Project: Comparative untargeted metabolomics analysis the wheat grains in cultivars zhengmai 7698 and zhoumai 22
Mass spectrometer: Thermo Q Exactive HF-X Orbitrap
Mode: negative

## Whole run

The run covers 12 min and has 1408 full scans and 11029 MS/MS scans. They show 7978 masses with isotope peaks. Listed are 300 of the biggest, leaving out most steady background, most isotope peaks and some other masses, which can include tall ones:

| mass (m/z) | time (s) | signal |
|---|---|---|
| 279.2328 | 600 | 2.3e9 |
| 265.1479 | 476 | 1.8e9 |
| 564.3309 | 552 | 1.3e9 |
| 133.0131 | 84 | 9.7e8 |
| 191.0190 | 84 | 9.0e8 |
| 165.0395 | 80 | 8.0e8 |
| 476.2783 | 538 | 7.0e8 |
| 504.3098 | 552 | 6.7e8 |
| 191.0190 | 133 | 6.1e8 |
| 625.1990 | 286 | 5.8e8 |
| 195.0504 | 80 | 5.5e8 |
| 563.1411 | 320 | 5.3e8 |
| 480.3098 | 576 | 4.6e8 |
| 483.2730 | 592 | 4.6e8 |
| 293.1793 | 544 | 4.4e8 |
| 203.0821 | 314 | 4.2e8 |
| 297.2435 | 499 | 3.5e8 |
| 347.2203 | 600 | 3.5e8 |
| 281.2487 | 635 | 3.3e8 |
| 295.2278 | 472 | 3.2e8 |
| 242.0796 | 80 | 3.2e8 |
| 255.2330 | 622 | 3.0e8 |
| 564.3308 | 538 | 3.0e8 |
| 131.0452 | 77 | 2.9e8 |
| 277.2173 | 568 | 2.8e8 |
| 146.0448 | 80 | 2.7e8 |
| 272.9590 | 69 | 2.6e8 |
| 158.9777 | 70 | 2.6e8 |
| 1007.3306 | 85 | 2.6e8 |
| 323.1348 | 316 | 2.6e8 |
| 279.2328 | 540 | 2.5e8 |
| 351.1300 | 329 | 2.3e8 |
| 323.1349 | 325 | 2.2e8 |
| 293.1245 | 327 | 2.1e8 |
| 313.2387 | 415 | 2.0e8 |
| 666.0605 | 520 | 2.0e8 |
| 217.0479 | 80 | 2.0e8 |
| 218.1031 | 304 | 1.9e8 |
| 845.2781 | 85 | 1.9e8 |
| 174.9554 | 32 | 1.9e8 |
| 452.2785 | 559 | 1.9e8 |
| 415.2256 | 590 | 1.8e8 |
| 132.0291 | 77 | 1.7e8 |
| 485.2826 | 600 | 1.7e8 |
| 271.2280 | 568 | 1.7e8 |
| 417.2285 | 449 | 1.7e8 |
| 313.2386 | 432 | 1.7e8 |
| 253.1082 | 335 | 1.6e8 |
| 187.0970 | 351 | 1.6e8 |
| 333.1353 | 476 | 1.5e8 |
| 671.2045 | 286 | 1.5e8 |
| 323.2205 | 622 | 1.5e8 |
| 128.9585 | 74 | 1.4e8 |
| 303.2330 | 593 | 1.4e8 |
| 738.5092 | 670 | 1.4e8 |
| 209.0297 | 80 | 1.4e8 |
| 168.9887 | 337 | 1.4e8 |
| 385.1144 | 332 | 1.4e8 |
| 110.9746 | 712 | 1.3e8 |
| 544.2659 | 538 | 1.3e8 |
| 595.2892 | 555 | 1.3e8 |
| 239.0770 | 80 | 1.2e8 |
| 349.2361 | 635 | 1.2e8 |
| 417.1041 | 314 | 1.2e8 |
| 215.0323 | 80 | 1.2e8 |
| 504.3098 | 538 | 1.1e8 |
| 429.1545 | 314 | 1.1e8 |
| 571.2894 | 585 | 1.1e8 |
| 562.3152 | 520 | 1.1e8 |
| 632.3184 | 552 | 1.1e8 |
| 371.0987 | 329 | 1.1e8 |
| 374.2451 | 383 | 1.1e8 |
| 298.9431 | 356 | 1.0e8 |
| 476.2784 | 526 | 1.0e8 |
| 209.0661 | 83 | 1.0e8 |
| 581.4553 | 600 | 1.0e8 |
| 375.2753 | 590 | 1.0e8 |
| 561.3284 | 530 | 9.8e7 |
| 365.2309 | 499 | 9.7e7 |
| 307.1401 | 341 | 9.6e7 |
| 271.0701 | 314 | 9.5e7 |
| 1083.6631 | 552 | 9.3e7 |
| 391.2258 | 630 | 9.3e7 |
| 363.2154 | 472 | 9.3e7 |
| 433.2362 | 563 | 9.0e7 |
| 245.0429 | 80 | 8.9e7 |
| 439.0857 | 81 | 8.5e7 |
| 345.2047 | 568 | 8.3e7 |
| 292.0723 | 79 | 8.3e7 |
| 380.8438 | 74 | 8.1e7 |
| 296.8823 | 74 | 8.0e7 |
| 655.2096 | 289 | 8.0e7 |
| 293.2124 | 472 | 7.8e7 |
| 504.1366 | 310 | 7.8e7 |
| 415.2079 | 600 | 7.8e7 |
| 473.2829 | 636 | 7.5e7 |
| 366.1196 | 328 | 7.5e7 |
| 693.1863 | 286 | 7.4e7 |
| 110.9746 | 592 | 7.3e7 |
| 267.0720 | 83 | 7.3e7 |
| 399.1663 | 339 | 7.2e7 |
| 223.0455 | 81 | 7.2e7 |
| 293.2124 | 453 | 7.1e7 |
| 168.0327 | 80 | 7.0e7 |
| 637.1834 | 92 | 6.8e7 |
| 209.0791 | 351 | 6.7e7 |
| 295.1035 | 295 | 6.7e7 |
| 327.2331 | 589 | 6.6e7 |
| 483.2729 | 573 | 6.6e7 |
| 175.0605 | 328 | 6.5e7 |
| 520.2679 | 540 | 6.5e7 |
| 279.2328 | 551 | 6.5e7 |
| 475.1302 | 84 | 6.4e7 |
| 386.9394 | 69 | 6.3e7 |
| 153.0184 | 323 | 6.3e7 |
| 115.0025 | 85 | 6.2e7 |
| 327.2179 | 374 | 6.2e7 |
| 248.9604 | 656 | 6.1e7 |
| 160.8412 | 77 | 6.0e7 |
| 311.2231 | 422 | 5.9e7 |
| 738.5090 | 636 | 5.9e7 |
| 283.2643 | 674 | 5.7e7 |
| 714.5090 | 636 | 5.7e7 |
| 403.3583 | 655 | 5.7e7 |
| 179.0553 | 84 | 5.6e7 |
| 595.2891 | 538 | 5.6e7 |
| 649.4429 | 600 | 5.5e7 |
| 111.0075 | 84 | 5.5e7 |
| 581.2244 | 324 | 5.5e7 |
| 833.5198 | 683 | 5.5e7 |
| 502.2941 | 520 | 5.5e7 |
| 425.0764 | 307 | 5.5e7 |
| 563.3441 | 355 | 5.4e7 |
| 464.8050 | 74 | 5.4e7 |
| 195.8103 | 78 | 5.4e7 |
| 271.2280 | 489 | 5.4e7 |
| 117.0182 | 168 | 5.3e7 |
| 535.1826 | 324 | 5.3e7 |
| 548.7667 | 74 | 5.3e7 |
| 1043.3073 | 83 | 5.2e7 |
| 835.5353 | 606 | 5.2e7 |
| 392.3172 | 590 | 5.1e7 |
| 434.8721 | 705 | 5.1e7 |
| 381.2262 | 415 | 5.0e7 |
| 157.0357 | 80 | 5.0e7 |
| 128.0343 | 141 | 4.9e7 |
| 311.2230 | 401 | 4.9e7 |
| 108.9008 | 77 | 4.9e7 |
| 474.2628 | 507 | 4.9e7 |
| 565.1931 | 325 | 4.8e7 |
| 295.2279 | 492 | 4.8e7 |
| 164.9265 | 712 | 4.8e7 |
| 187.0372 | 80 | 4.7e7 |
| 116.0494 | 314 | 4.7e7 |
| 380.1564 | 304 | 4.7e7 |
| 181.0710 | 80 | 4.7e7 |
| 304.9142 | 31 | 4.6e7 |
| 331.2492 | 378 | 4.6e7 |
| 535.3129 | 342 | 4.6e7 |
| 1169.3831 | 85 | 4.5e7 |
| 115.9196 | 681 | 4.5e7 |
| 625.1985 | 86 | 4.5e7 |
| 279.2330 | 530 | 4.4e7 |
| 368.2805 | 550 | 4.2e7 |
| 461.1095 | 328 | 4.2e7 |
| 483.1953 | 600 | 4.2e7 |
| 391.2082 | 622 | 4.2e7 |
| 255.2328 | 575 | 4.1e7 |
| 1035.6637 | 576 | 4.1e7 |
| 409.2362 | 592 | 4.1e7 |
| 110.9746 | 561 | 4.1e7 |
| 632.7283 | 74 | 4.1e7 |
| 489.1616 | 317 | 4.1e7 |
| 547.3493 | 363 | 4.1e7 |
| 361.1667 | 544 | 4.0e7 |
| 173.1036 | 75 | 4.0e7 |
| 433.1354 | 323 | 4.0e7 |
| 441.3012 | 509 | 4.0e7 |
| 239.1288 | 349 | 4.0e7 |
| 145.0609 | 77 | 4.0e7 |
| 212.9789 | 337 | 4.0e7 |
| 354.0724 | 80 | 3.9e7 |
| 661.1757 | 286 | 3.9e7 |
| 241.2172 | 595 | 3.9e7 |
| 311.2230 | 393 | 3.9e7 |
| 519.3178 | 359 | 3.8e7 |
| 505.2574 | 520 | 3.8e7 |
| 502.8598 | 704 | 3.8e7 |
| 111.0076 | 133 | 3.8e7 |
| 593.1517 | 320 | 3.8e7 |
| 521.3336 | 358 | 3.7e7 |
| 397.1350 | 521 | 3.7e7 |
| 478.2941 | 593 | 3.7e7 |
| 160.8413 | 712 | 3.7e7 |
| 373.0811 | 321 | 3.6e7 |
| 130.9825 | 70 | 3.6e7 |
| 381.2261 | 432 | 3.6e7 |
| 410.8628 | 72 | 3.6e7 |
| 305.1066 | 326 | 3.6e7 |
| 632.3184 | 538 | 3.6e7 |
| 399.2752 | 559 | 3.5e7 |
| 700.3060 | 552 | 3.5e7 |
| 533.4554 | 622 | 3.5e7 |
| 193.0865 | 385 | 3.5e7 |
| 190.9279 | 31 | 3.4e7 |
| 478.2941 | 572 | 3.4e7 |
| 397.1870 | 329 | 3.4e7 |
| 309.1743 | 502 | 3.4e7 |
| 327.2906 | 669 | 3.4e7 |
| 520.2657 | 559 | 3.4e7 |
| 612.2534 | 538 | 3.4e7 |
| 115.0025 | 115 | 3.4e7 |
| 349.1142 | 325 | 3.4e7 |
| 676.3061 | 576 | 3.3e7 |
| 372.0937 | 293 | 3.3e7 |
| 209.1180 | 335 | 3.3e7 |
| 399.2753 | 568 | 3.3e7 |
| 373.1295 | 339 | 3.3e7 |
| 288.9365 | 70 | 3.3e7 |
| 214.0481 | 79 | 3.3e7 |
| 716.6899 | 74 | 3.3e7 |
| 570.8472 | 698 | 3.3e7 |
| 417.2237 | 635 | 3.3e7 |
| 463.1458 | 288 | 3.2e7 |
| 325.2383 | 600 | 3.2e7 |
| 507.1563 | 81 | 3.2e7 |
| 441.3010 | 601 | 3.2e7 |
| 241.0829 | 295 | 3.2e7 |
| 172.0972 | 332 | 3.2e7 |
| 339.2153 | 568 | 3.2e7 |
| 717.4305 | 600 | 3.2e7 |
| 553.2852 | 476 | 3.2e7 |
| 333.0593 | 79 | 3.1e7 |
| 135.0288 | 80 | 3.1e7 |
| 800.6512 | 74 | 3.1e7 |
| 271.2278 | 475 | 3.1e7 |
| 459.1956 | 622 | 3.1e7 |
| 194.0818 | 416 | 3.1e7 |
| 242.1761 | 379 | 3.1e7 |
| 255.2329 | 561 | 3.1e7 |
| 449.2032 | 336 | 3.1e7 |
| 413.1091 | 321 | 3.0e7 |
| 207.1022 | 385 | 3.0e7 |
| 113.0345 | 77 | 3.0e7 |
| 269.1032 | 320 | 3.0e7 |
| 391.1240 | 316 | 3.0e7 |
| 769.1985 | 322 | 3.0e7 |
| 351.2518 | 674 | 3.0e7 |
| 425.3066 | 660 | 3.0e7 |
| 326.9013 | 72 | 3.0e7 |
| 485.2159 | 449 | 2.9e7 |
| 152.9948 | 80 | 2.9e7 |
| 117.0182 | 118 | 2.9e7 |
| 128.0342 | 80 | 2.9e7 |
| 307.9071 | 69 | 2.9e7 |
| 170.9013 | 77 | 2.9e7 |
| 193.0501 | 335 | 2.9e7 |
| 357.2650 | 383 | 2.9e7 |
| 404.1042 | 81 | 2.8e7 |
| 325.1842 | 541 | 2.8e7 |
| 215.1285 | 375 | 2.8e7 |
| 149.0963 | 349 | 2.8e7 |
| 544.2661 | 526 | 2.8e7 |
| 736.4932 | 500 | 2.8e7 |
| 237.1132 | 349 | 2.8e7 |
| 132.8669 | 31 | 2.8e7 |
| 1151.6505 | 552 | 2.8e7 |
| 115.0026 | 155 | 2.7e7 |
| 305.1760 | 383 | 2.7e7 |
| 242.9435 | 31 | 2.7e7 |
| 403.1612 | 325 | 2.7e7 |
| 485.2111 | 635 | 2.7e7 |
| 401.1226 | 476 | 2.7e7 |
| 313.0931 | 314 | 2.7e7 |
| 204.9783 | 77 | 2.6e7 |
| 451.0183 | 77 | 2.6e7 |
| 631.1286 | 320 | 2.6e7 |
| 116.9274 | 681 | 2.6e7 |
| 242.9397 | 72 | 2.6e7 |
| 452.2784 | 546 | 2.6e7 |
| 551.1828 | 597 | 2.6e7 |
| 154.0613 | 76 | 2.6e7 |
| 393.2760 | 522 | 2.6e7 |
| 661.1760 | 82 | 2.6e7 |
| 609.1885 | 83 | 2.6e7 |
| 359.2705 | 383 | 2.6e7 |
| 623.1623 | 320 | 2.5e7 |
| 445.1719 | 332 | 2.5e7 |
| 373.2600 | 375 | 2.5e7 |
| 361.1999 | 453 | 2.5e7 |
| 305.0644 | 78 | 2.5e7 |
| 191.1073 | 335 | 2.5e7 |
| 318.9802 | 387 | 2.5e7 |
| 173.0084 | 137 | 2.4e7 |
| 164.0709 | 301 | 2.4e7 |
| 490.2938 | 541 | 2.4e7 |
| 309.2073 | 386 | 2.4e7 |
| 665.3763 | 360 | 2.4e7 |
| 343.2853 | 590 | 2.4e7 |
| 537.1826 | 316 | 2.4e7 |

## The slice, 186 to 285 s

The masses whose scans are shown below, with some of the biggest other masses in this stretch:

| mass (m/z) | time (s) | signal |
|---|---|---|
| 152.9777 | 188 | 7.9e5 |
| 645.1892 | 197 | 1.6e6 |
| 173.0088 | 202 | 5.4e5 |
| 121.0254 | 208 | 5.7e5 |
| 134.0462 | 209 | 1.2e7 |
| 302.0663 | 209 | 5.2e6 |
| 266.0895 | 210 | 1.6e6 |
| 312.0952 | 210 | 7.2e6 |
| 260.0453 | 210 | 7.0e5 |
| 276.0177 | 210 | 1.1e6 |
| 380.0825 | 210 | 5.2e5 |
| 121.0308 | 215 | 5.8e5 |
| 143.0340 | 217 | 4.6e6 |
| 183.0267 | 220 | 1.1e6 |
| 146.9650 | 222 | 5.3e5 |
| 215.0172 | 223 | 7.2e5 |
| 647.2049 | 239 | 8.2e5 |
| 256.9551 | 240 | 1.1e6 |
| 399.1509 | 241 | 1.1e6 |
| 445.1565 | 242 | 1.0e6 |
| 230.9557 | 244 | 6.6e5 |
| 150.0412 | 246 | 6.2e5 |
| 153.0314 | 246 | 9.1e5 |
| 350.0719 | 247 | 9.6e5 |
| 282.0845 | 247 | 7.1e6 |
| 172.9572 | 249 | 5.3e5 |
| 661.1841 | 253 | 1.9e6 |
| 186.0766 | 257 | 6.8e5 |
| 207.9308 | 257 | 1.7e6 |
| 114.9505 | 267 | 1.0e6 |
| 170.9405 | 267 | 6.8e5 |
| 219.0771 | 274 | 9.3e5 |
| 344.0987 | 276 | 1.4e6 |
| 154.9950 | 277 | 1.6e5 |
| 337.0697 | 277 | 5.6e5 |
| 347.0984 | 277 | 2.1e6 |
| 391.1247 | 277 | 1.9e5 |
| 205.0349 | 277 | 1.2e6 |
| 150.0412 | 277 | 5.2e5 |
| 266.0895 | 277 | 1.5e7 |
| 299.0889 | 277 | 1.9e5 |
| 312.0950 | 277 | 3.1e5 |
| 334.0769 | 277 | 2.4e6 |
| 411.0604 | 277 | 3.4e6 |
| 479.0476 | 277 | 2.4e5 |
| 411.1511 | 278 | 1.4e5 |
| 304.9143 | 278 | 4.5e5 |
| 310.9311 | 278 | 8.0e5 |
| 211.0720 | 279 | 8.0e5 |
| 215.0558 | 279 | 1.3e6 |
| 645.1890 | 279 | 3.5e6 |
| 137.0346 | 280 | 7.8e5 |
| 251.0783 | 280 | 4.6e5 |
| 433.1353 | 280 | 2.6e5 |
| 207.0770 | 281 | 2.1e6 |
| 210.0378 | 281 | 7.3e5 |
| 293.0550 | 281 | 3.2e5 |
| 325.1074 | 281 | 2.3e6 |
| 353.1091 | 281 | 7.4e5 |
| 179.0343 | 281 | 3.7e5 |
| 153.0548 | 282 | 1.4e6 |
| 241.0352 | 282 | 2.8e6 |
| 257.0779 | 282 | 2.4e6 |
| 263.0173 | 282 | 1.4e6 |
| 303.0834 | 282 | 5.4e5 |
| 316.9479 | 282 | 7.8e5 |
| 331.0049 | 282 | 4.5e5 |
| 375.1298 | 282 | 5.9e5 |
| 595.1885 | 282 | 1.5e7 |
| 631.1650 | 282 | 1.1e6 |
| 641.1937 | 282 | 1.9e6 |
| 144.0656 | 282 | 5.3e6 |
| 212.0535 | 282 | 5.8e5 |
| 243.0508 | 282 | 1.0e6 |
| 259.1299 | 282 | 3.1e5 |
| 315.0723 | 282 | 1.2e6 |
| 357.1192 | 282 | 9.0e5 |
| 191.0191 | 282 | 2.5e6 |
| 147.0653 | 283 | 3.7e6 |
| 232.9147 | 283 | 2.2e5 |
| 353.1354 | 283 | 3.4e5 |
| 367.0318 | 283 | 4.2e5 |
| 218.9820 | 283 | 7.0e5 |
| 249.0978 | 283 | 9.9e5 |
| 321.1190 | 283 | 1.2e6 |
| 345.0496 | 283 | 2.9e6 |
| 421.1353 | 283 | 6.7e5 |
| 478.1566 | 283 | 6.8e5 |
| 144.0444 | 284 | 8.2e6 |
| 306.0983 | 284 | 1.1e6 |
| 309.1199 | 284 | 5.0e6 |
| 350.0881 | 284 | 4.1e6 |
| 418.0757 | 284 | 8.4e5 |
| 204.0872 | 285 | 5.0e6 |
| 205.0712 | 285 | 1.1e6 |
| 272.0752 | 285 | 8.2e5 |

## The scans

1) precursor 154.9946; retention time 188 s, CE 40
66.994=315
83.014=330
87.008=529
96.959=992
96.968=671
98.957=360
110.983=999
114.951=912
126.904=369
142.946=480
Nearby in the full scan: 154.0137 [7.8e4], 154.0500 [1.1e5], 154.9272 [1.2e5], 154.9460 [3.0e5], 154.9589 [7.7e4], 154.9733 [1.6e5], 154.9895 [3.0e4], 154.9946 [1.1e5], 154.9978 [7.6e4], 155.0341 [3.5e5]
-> No confident match or formula. The spectrum may be mixed.

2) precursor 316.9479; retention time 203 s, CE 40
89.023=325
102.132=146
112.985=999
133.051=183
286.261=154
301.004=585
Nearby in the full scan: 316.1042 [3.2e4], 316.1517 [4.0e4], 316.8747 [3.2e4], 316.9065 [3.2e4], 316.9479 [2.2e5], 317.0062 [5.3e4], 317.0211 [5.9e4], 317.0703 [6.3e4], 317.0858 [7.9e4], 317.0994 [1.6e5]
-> No annotation. The spectrum may be mixed.

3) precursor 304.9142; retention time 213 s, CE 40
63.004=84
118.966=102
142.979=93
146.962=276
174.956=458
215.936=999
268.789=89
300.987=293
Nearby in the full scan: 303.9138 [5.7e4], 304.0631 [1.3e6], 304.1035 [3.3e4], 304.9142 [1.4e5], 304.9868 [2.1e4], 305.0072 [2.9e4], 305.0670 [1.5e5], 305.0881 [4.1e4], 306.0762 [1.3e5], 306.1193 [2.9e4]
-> Likely inorganic or metal-containing ion. A better scan would help confirm this. The spectrum may be mixed.

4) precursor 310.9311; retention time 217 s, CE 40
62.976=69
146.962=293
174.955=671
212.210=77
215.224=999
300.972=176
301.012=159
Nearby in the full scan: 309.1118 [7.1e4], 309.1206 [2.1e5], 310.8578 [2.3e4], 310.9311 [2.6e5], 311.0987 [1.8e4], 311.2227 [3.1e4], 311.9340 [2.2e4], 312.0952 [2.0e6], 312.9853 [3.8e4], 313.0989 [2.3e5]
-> Likely inorganic or metal-containing ion. A better scan would help confirm this.

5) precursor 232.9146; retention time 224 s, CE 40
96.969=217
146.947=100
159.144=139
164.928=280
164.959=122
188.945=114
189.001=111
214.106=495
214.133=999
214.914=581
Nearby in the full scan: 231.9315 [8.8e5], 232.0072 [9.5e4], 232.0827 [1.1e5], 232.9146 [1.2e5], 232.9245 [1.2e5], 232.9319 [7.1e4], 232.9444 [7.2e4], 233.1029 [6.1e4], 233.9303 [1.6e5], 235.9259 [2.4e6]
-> Likely inorganic or metal-containing ion. A better scan would help confirm this. The spectrum may be mixed.

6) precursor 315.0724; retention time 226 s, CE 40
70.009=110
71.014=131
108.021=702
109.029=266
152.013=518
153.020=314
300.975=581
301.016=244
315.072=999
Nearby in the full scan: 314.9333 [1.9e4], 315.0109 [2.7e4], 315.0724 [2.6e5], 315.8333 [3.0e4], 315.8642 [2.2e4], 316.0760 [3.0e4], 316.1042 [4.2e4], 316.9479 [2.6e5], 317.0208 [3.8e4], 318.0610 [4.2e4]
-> Unknown.

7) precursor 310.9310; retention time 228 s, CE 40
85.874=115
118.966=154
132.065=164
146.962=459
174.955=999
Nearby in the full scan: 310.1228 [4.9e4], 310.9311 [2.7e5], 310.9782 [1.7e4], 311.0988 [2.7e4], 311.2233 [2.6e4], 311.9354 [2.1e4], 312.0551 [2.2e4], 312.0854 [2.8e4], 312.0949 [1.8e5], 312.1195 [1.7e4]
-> Likely inorganic or metal-containing ion.

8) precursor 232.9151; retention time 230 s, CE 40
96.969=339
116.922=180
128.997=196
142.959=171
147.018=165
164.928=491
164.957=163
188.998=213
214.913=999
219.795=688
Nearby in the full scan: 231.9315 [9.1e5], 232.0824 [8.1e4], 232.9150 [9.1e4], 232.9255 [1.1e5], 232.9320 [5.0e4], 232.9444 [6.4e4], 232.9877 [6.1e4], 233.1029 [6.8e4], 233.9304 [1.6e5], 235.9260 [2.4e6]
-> Likely inorganic or metal-containing ion. The spectrum may be mixed.

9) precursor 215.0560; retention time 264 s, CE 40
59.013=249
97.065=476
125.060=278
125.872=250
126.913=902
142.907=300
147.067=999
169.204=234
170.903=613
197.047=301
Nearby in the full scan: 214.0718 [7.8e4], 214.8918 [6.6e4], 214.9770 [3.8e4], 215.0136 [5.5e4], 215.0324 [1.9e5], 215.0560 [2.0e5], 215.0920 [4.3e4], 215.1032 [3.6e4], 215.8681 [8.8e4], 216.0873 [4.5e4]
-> Unassigned. The spectrum may be mixed.

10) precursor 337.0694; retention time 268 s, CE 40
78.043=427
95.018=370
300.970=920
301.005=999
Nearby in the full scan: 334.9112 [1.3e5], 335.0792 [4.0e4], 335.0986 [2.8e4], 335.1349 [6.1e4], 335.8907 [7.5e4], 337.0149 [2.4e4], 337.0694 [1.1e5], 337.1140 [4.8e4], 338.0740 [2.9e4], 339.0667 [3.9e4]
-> Best ion formula, uncertain: C13H18ClO8-. Another ion of the same compound would help confirm this. Some main peaks are unassigned, so the spectrum may be mixed.

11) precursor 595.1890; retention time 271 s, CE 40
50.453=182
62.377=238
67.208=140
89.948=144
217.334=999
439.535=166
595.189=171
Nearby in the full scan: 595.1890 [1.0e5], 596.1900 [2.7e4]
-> Composition C24H35O17-; not identified further. A better scan would help confirm this. Some main peaks are unassigned, so the spectrum may be mixed.

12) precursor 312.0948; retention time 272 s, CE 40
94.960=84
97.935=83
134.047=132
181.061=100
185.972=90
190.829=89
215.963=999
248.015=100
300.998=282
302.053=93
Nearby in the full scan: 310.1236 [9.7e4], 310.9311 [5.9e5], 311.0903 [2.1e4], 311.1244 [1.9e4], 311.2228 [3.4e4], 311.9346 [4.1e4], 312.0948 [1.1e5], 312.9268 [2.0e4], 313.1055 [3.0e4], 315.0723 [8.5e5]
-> Composition C11H14N5O6-; not identified further. Another ion of the same compound would help confirm this. Some main peaks are unassigned, so the spectrum may be mixed.

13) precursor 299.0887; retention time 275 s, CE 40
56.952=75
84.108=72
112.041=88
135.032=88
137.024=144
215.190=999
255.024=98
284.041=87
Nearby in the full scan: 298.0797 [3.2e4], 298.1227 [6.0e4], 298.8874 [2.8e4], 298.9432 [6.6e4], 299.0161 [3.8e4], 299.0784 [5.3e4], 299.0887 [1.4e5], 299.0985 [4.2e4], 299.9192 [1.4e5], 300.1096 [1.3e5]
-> Best ion formula, uncertain: C12H15N2O7-. Another ion of the same compound would help confirm this. Some main peaks are unassigned, so the spectrum may be mixed. The spectrum may be mixed.

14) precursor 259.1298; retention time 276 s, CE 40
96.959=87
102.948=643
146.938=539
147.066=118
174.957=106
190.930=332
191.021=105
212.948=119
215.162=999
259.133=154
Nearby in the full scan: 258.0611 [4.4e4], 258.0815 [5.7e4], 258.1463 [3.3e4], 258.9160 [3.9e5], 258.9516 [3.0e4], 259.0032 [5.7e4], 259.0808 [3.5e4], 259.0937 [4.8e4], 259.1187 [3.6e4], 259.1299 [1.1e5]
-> Likely inorganic or metal-containing ion. A better scan would help confirm this. The spectrum may be mixed.

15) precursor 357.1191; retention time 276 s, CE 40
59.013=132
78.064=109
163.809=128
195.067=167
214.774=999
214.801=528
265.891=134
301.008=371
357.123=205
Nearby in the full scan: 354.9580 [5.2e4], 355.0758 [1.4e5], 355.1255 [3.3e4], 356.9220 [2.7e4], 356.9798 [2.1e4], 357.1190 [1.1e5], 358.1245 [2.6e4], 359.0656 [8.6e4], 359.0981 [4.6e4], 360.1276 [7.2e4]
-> Composition C16H21O9-; not identified further. A better scan would help confirm this. Some main peaks are unassigned, so the spectrum may be mixed.

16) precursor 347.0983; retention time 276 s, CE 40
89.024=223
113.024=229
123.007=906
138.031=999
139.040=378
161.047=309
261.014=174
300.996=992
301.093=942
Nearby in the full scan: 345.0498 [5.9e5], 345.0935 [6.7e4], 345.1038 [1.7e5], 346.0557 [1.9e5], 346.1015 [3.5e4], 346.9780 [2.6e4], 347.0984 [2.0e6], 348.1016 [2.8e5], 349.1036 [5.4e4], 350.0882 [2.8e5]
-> Composition C14H19O10-; not identified further. A better scan would help confirm this.

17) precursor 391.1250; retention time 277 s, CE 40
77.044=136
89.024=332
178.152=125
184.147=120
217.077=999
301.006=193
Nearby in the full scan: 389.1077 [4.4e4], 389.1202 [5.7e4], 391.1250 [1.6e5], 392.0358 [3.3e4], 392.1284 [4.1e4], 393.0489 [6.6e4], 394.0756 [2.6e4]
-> Best ion formula, uncertain: C16H23O11-. Another ion of the same compound would help confirm this.

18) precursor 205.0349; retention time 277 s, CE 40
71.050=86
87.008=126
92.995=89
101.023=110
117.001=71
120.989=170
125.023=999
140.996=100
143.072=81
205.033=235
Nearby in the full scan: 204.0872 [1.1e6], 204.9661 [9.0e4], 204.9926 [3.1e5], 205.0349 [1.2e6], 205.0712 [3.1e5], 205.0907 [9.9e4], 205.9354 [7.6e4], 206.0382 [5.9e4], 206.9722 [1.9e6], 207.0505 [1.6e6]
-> Peaks explained: 125.023 C6H5O3-, 87.008 C3H3O3-. Best ion formula, uncertain: C7H9O7-. Class: Carboxylic acids and derivatives.

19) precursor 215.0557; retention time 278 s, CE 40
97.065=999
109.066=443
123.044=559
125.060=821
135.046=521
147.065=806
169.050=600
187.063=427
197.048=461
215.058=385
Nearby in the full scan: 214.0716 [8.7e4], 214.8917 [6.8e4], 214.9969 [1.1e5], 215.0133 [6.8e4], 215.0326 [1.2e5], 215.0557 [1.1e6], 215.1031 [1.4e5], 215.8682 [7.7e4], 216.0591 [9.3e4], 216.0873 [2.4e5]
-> Losses from the precursor: CH2O2 to 169.050. Formula candidates: C9H11O6- 0.91. If C9H11O6-: assigned product ions: 169.050 C8H9O4-, 125.060 C7H9O2-, 123.044 C7H7O2-, 97.065 C6H9O-.

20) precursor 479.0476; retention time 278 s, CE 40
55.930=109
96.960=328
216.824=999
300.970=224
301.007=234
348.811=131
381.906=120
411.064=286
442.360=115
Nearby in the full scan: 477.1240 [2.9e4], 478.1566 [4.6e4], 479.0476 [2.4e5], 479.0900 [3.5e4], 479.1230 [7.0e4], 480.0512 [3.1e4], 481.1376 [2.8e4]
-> Likely inorganic or metal-containing ion.

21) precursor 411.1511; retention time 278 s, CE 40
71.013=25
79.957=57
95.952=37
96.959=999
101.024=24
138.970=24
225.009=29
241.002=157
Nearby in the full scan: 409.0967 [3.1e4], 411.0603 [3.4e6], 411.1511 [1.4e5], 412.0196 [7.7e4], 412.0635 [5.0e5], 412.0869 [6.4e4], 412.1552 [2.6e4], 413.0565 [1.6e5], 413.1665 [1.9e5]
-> Best ion formula, uncertain: C16H27O12-. Another ion of the same compound would help confirm this. The spectrum may be mixed.

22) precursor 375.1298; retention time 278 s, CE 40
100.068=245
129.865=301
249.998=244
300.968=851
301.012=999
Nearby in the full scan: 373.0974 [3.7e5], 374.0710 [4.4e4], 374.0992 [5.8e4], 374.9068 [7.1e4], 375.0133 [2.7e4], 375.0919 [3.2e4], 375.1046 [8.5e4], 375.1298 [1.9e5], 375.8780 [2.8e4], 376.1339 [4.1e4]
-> Best ion formula, uncertain: C16H23O10-. Some main peaks are unassigned, so the spectrum may be mixed. The spectrum may be mixed.

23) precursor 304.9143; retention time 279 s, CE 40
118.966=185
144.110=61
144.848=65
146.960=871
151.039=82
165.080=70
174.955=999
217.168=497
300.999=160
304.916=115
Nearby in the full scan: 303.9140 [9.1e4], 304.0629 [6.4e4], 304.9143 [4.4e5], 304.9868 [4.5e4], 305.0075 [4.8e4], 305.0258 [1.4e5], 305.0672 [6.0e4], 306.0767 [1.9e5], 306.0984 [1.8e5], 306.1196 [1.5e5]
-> Likely inorganic or metal-containing ion. A better scan would help confirm this.

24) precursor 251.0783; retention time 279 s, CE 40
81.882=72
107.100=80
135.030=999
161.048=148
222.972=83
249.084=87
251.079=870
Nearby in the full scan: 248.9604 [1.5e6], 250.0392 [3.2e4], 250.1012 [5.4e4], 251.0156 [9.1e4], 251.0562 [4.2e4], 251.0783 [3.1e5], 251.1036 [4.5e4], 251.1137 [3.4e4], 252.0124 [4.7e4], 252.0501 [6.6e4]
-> Formula candidates: C10H11N4O4- 0.20; C10H19O3S2- 0.17.

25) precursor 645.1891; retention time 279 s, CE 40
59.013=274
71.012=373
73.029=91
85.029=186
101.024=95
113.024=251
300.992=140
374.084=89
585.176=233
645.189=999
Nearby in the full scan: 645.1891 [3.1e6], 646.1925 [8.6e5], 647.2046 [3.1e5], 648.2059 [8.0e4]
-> Unknown.

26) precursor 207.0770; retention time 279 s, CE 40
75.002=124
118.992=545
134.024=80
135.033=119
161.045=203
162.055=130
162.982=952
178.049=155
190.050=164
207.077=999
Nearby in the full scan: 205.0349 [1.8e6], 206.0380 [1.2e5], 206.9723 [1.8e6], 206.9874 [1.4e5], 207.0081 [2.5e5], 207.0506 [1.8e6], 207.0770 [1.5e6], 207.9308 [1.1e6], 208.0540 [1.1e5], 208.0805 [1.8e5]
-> No annotation. The spectrum may be mixed.

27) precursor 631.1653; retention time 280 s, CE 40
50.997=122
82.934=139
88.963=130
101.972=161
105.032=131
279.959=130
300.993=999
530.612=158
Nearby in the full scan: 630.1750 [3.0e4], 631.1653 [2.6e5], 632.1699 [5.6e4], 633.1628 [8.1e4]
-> Elutes with scan 11, and the two masses fit one molecule, C24H36O17, as [M-H]- there and [M+Cl]- here. That would make the ion C24H36ClO17-.

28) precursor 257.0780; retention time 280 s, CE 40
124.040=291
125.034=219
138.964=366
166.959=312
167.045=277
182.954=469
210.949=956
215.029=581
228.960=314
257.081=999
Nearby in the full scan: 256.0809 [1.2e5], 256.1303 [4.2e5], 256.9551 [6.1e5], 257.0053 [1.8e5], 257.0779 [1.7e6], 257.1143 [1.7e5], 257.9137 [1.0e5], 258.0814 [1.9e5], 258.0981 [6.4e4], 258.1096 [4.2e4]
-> Likely inorganic or metal-containing ion.

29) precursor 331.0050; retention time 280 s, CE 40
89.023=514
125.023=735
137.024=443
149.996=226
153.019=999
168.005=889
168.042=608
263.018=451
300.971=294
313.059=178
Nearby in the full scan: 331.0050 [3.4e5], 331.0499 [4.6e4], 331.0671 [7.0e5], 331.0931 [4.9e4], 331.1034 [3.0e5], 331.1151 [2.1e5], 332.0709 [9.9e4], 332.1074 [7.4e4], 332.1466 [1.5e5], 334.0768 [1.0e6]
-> No confident match or formula. The spectrum may be mixed.

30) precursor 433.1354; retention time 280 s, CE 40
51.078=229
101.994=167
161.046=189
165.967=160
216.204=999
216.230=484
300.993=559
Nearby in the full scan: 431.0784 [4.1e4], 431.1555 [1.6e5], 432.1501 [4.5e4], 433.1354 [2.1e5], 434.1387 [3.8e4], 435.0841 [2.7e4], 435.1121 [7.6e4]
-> Best ion formula, uncertain: C18H25O12-. A better scan would help confirm this. Some main peaks are unassigned, so the spectrum may be mixed.

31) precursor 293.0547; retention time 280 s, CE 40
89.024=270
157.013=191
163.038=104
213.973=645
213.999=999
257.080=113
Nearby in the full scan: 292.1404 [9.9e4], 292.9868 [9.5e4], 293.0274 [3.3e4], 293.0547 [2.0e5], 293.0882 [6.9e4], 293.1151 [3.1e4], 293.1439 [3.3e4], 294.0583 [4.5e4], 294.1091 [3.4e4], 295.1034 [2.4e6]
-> C10H14ClN2O6-; most likely C10H14N2O6 as [M+Cl]-. No structure assigned. Another ion of the same compound would help confirm this. The spectrum may be mixed.

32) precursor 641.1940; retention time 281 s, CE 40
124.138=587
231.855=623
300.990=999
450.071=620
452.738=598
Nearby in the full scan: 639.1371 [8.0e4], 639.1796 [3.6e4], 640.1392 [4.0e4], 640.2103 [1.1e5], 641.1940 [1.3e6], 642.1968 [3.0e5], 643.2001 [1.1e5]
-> Elutes with scan 11, and together they fit one molecule, C24H36O17, as [M-H]- there and [M+HCOO]- here. That would make the ion C25H37O19-.

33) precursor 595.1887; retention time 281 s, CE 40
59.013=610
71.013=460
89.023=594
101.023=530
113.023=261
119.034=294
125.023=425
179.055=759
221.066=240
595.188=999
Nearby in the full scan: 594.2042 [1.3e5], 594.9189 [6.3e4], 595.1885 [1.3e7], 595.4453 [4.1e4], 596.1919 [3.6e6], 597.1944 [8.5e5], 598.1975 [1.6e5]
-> No confident match or formula.

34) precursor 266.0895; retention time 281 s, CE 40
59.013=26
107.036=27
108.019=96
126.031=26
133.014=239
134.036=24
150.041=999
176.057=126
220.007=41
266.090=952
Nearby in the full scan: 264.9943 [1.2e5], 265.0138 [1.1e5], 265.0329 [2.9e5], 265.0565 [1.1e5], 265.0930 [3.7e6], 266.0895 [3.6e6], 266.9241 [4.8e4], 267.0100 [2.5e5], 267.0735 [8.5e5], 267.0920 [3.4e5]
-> Elutes with scan 12, and together they fit one molecule, C10H13N5O4, as [M+HCOO]- there and [M-H]- here. Assigned ions: 176.057 C7H6N5O-, 150.041 C5H4N5O-, 108.019 C4H2N3O-. C10H13N5O4, seen as [M-H]-. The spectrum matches 2'-Deoxyguanosine, N=c1nc(O)c2ncn(C3CC(O)C(CO)O3)c2[nH]1 (MSI level 2). Belongs to Nucleosides, nucleotides, and analogues > Purine nucleosides.

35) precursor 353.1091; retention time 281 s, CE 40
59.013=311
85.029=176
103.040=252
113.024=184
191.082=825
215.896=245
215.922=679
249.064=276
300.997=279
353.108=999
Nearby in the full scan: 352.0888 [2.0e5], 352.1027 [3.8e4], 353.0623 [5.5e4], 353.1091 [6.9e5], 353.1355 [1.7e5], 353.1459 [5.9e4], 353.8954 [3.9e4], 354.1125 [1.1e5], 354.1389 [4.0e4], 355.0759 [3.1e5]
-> Best ion formula, uncertain: C13H21O11-. Some main peaks are unassigned, so the spectrum may be mixed.

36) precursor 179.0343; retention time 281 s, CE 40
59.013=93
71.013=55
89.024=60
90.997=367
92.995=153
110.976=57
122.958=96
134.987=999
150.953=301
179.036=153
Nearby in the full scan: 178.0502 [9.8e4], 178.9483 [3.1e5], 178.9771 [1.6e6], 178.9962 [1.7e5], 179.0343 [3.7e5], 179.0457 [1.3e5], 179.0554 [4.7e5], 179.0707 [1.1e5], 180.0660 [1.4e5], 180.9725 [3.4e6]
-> Best ion formula, uncertain: C9H7O4-. The call may need more than this one scan. Some main peaks are unassigned, so the spectrum may be mixed. The spectrum may be mixed.

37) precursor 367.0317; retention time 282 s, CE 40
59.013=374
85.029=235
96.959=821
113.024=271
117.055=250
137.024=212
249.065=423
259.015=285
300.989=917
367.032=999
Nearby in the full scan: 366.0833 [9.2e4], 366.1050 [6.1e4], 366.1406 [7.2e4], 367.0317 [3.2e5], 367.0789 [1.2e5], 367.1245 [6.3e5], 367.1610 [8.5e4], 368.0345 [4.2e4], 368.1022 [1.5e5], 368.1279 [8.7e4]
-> No confident match or formula. The spectrum may be mixed.

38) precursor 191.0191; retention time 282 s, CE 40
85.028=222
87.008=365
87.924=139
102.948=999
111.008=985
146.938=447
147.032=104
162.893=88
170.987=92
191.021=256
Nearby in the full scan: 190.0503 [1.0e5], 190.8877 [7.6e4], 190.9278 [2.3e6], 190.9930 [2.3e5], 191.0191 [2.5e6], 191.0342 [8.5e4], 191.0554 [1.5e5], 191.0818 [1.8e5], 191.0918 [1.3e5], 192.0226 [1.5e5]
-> Assigned ions: 111.008 C5H3O3-, 87.008 C3H3O3-, 85.028 C4H5O2-. Composition C6H7O7-; not identified further. The spectrum may be mixed.

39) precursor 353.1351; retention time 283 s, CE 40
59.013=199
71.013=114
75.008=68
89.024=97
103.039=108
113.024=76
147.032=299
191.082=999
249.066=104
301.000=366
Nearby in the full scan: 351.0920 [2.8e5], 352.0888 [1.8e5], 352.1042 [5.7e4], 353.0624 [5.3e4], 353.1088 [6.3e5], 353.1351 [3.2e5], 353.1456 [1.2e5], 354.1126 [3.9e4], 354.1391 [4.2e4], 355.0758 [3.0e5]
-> Losses from the precursor: C6H10O5 to 191.082. Best ion formula, uncertain: C16H21N2O7-. The spectrum may be mixed.
Possible structures for C16H22N2O7 [M-H]- (probability):
0.48 OCC1OC(ONCCc2c[nH]c3ccc(O)cc23)C(O)C(O)C1O
0.52 other

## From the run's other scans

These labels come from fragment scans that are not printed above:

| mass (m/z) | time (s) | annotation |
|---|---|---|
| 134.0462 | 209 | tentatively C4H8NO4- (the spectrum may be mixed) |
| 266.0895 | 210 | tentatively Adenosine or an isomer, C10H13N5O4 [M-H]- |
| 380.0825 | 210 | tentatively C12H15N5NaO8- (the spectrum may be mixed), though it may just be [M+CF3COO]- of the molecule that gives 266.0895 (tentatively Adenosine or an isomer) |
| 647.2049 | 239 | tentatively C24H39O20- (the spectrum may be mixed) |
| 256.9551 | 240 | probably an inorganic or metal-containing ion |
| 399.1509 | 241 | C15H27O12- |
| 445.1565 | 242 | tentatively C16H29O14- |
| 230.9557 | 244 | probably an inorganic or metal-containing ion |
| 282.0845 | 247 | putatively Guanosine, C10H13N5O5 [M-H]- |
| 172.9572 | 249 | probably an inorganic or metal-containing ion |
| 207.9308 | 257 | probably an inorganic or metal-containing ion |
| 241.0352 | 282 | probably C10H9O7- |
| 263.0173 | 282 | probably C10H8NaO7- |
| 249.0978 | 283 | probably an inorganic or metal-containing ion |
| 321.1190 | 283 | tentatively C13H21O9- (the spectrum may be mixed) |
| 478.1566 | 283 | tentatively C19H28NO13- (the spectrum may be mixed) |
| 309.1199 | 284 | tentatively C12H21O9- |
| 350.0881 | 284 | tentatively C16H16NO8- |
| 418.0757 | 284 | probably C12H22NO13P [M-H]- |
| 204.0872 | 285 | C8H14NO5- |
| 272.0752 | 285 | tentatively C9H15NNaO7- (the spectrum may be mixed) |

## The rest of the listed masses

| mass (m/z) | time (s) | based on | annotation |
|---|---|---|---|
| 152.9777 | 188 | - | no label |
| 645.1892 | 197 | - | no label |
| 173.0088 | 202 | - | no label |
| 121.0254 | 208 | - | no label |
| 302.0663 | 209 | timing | probably [M+Cl]- of the molecule that gives 266.0895 (tentatively Adenosine or an isomer) |
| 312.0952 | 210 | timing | probably [M+HCOO]- of the molecule that gives 266.0895 (tentatively Adenosine or an isomer) |
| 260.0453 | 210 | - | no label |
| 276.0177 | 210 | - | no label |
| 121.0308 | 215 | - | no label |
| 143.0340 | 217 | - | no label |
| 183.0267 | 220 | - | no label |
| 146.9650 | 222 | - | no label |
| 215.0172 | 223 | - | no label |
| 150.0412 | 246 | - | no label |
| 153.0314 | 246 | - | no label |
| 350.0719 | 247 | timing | probably [M-H+HCOONa]- of the molecule that gives 282.0845 (putatively Guanosine) |
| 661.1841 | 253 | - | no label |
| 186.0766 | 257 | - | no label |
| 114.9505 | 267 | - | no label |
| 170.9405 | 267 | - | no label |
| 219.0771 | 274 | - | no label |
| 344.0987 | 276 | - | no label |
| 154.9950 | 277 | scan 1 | no label |
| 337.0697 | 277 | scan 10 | tentatively C13H18ClO8- (the spectrum may be mixed) |
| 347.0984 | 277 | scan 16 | probably C14H19O10- |
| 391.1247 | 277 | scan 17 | tentatively C16H23O11- |
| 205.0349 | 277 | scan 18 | tentatively C7H9O7- |
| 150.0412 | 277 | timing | probably an in-source fragment of the molecule that gives 266.0895 (putatively 2'-Deoxyguanosine) |
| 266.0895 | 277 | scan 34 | putatively 2'-Deoxyguanosine, C10H13N5O4 [M-H]- |
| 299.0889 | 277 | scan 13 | tentatively C12H15N2O7- (the spectrum may be mixed) |
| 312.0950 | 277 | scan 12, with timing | probably [M+HCOO]- of the molecule that gives 266.0895 (putatively 2'-Deoxyguanosine) |
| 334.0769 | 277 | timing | probably [M-H+HCOONa]- of the molecule that gives 266.0895 (putatively 2'-Deoxyguanosine) |
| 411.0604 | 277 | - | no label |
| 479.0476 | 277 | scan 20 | probably an inorganic or metal-containing ion |
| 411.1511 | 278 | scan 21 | tentatively C16H27O12- (the spectrum may be mixed) |
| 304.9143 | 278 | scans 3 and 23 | probably an inorganic or metal-containing ion |
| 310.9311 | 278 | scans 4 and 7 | probably an inorganic or metal-containing ion |
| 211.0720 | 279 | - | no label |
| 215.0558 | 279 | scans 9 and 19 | no label |
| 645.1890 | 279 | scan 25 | no label |
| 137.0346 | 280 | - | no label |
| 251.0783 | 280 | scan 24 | no label |
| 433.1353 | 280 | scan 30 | tentatively C18H25O12- (the spectrum may be mixed) |
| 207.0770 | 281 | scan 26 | no label |
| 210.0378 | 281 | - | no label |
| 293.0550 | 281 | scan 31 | probably C10H14N2O6 [M+Cl]- (the spectrum may be mixed) |
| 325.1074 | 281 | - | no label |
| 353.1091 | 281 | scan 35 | tentatively C13H21O11- (the spectrum may be mixed) |
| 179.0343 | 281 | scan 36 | tentatively C9H7O4- (the spectrum may be mixed) |
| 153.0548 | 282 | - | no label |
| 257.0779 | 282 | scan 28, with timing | probably [M-H]- of the molecule that gives 293.0550 (C10H14N2O6) |
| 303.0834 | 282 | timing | probably [M+HCOO]- of the molecule that gives 293.0550 (C10H14N2O6) |
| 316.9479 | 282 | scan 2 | no label |
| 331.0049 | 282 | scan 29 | no label |
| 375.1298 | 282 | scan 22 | tentatively C16H23O10- (the spectrum may be mixed) |
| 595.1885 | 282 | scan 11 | probably C24H35O17- (the spectrum may be mixed), which with 641.1937 and 631.1650 fits [M-H]- of C24H36O17 |
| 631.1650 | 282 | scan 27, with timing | probably [M+Cl]- of the molecule that gives 595.1885 (C24H36O17) |
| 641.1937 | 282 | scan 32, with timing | probably [M+HCOO]- of the molecule that gives 595.1885 (C24H36O17) |
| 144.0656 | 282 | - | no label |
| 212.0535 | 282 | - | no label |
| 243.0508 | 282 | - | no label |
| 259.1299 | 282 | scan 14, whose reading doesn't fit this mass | no label |
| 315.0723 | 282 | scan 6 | no label |
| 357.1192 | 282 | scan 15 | probably C16H21O9- (the spectrum may be mixed) |
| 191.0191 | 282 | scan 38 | probably C6H7O7- (the spectrum may be mixed) |
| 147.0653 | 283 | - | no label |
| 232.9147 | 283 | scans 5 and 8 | probably an inorganic or metal-containing ion |
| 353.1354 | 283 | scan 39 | tentatively C16H21N2O7- (the spectrum may be mixed) |
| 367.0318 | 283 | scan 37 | no label |
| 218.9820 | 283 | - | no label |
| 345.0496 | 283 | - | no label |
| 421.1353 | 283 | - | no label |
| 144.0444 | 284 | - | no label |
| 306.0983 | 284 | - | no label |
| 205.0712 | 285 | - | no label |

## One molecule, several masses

- At 210 s, 3 masses probably come from one molecule, tentatively Adenosine or an isomer (C10H13N5O4): 266.0895 [M-H]-, 312.0952 [M+HCOO]- and 302.0663 [M+Cl]-.
- At 247 s, 2 masses probably come from one molecule, putatively Guanosine (C10H13N5O5): 282.0845 [M-H]- and 350.0719 [M-H+HCOONa]-.
- At 277 s, 4 masses probably come from one molecule, putatively 2'-Deoxyguanosine (C10H13N5O4): 266.0895 [M-H]-, 312.0950 [M+HCOO]-, 334.0769 [M-H+HCOONa]- and 150.0412 fragment.
- At 281 s, 3 masses probably come from one molecule, C10H14N2O6: 293.0550 [M+Cl]-, 257.0779 [M-H]- and 303.0834 [M+HCOO]-.
- At 282 s, 3 masses probably come from one molecule, C24H36O17: 595.1885 [M-H]-, 641.1937 [M+HCOO]- and 631.1650 [M+Cl]-.